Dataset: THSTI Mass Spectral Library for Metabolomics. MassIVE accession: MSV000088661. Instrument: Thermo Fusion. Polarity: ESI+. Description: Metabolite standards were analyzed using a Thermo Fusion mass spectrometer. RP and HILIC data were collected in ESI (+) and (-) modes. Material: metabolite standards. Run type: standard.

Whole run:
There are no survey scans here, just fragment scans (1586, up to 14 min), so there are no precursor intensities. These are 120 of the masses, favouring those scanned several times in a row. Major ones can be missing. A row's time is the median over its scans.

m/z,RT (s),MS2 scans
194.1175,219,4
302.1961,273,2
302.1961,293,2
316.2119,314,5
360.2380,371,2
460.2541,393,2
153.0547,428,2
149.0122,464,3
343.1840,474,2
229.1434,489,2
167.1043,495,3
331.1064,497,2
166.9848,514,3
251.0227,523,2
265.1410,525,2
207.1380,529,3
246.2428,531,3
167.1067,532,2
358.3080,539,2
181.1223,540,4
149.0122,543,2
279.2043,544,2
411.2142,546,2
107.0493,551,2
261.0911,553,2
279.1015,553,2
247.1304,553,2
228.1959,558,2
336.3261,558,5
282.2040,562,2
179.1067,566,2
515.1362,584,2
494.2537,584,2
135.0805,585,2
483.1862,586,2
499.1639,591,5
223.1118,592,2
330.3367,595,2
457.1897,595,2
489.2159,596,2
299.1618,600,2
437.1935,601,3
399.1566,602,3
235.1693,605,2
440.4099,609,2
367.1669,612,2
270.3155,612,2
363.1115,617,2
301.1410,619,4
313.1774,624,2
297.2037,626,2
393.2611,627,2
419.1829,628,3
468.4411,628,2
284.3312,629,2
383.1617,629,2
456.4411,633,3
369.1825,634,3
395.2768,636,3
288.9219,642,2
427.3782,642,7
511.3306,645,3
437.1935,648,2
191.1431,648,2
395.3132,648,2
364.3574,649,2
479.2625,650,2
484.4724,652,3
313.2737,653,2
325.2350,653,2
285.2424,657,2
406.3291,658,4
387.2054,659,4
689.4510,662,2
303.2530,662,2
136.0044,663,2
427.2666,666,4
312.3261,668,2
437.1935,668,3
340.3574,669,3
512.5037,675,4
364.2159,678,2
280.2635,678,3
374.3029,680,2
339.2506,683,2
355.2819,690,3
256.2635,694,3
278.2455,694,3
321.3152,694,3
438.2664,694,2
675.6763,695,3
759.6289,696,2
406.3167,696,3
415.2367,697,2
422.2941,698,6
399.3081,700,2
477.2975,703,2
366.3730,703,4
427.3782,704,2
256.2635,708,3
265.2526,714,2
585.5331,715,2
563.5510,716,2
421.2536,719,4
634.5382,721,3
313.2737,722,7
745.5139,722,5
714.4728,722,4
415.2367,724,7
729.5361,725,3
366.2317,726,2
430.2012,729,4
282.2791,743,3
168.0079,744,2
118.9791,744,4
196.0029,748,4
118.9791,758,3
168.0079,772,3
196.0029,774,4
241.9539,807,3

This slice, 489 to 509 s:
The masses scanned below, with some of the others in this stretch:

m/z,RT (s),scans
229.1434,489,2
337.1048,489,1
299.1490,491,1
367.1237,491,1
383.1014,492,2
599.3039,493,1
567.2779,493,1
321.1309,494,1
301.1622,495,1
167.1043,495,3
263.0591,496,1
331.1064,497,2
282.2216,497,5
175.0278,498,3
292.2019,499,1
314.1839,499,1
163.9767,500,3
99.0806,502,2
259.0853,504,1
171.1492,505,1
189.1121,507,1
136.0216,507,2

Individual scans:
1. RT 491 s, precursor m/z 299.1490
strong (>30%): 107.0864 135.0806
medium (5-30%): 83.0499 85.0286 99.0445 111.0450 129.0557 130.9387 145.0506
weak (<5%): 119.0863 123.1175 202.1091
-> Ion C15H23O6+, likely [M+H]+ of C15H22O6; structure open. Confidence 0.93.
Candidates for C15H22O6 [M+H]+, with the chance of each:
- Cc1ccc(C2OCC(O)C(C(O)C(O)CO)O2)cc1C (13%)
- Cc1ccc(C2OC(CO)C(O)C(C(O)CO)O2)cc1C (8%)
- Cc1ccc(C2OCC(O)C(C(O)C(O)CO)O2)c(C)c1 (6%)
- not listed (73%)
Peaks:
- 83.0499 = C5H7O+
- 85.0286 = C4H5O2+
- 99.0445 = C5H7O2+
- 107.0864 = C8H11+
- 111.0450 = C6H7O2+
- 129.0557 = C6H9O3+
- 135.0806 = C9H11O+
- 145.0506 = C6H9O4+

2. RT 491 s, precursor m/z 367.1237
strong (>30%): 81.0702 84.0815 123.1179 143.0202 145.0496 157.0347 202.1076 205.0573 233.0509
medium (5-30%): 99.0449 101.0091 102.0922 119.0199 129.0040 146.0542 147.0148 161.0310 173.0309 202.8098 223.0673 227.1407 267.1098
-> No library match. No confident formula. Fragments with one fitting formula: 81.0702 C6H9+.

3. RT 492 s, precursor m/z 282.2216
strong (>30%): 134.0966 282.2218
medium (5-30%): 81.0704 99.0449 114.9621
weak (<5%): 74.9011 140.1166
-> [M+H]+ of C20H27N; best candidate, uncertain: DBDPA, CC(C)(C)c1ccc(Nc2ccc(C(C)(C)C)cc2)cc1. Confidence 0.57.
Candidates for C20H27N [M+H]+, with the chance of each:
- DBDPA, CC(C)(C)c1ccc(Nc2ccc(C(C)(C)C)cc2)cc1 (57%)
- not listed (43%)
Peaks:
- 81.0704 = C6H9+
- 134.0966 = C9H12N+
- 282.2218 = C20H28N+ (precursor)

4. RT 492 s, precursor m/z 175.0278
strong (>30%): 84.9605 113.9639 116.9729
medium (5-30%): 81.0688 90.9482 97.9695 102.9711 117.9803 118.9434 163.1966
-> Likely inorganic or metal-containing ion. Confidence 0.80.

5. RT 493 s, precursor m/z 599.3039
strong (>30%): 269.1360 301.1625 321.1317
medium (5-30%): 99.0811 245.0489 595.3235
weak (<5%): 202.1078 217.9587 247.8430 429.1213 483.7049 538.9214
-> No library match. No confident formula. Fragments with one fitting formula: 99.0811 C6H11O+.

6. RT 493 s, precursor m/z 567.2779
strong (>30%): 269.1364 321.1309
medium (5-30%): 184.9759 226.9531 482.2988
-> Tentative composition C27H44NaO11+. Confidence 0.63.
Peaks:
- 269.1364 = C12H22NaO5+
- 321.1309 = C15H22NaO6+

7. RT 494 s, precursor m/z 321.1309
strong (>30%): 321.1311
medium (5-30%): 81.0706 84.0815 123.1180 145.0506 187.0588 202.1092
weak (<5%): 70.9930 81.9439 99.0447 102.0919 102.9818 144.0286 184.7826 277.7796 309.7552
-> Appears at about the same time as scan 1, and the two masses fit one molecule, C15H22O6, as [M+H]+ there and [M+Na]+ here. Going by this scan only: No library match. No confident formula. Fragments with one fitting formula: 102.0919 C5H12NO+, 99.0447 C5H7O2+, 81.0706 C6H9+.

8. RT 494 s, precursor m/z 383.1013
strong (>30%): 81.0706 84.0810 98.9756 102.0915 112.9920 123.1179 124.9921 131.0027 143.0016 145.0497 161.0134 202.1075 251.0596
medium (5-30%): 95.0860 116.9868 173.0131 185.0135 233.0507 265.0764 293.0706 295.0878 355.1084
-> Probably not a sample metabolite as such: calcium adduct ion, CaC16H23O8+. This scan alone may not settle the call. Confidence 0.80.

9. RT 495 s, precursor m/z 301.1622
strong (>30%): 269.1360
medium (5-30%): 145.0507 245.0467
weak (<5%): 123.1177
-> Tentative composition C13H26NaO6+. Confidence 0.64.
Candidates for C13H26O6 [M+Na]+, with the chance of each:
- 2-(hexoxymethyl)-6-methoxyoxane-3,4,5-triol, CCCCCCOCC1OC(OC)C(O)C(O)C1O (17%)
- not listed (83%)
Peaks:
- 145.0507 = C6H9O4+
- 269.1360 = C12H22NaO5+ loss of CH4O

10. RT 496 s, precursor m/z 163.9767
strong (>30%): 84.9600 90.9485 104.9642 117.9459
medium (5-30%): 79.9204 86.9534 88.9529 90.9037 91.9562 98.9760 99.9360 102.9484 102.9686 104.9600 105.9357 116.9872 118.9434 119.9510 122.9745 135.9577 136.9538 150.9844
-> Likely inorganic or metal-containing ion. Confidence 0.80.

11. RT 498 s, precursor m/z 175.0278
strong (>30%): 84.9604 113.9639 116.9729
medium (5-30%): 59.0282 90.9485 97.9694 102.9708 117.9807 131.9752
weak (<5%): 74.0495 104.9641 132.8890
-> Likely inorganic or metal-containing ion. Confidence 0.80.

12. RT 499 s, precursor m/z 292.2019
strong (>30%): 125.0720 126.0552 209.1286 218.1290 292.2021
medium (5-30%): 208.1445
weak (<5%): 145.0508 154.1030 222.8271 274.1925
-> Ion C16H26N3O2+, likely [M+H]+ of C16H25N3O2; structure open. Confidence 0.97. Likely class: Organonitrogen compounds.
Peaks:
- 125.0720 = C6H9N2O+
- 126.0552 = C6H8NO2+
- 208.1445 = C11H18N3O+ loss of C5H8O
- 209.1286 = C11H17N2O2+ loss of C5H9N
- 218.1290 = C12H16N3O+ loss of C4H10O
- 274.1925 = C16H24N3O+ loss of H2O
- 292.2021 = C16H26N3O2+ (precursor)

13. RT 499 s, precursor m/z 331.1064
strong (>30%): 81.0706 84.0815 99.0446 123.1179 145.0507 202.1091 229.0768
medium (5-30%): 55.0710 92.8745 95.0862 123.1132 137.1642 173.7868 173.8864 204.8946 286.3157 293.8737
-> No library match. No confident formula. Fragments with one fitting formula: 99.0446 C5H7O2+, 95.0862 C7H11+, 84.0815 C5H10N+. Often a marker: 84.0815 (lysine or pipecolate immonium); isomers are possible.

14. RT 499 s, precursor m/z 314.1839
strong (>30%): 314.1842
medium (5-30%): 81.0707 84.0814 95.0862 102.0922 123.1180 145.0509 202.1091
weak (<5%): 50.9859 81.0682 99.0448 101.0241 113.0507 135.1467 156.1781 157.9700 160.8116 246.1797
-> Appears at about the same time as scan 12, and together they fit one molecule, C16H25N3O2, as [M+H]+ there and [M+Na]+ here. That would make the ion C16H25N3NaO2+.
Peaks:
- 81.0707 = C6H9+
- 84.0814 = C5H10N+
- 95.0862 = C7H11+
- 99.0448 = C5H7O2+
- 101.0241 = C5H4NNa+•
- 102.0922 = C5H12NO+
- 123.1180 = C9H15+
- 145.0509 = C7H8NNaO+•
- 314.1842 = C16H25N3NaO2+ (precursor)

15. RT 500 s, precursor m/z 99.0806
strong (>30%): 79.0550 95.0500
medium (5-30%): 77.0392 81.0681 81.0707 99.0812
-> Ion C6H11O+, likely [M+H]+ of C6H10O; structure open.

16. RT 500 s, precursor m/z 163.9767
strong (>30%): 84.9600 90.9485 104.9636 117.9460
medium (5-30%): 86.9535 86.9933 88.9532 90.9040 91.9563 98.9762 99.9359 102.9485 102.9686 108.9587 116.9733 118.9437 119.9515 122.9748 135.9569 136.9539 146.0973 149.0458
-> Likely inorganic or metal-containing ion. Confidence 0.80.

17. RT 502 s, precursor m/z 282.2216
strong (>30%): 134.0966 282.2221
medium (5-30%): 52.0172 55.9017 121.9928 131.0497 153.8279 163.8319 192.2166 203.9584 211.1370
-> Ion C20H28N+, likely [M+H]+ of C20H27N; structure open. Confidence 0.80.
Peaks:
- 134.0966 = C9H12N+
- 211.1370 = C15H17N+•
- 282.2221 = C20H28N+ (precursor)

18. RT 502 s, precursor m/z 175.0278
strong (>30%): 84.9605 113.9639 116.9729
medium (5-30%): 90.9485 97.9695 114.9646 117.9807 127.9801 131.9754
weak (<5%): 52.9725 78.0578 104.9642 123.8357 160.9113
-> Likely inorganic or metal-containing ion. Confidence 0.80.

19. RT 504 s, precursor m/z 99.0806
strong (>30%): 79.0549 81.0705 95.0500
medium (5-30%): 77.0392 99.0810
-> Ion C6H11O+, likely [M+H]+ of C6H10O; structure open.

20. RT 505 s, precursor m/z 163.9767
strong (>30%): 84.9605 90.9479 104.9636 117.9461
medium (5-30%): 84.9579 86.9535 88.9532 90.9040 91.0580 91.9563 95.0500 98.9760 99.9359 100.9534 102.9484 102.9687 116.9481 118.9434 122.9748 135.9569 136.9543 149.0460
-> Likely inorganic or metal-containing ion. Confidence 0.80.

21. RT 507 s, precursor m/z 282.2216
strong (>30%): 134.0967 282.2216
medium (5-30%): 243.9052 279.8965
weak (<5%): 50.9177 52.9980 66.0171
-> Ion C20H28N+, likely [M+H]+ of C20H27N; structure open. Confidence 0.85.
Peaks:
- 134.0967 = C9H12N+
- 282.2216 = C20H28N+ (precursor)

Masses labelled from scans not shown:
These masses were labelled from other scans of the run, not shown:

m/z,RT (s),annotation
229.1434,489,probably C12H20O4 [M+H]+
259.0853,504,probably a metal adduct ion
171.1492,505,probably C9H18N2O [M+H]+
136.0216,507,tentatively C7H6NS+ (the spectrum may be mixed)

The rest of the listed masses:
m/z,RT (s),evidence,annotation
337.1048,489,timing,probably [M+K]+ of the molecule that gives 299.1490 (C15H22O6)
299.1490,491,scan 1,probably C15H22O6 [M+H]+
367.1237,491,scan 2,unknown
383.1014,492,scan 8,probably a calcium adduct ion
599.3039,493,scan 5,unknown
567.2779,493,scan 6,tentatively C27H44NaO11+
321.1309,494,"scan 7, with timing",probably [M+Na]+ of the molecule that gives 299.1490 (C15H22O6)
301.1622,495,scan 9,tentatively C13H26NaO6+
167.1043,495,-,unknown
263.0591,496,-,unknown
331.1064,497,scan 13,unknown
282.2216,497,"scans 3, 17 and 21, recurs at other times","tentatively DBDPA, C20H27N [M+H]+, usually a lab contaminant (perhaps background, or a peak's tail)"
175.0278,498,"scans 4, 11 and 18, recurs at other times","probably an inorganic or metal-containing ion (perhaps background, or a peak's tail)"
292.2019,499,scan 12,probably C16H25N3O2 [M+H]+
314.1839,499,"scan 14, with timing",probably [M+Na]+ of the molecule that gives 292.2019 (C16H25N3O2)
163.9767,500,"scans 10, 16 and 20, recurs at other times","probably an inorganic or metal-containing ion (perhaps background, or a peak's tail)"
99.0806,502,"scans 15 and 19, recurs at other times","probably C6H10O [M+H]+ (perhaps background, or a peak's tail)"
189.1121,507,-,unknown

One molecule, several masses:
- At 491 s, 3 masses probably come from one molecule, C15H22O6: 299.1490 [M+H]+, 321.1309 [M+Na]+ and 337.1048 [M+K]+.
- At 499 s, 2 masses probably come from one molecule, C16H25N3O2: 292.2019 [M+H]+ and 314.1839 [M+Na]+.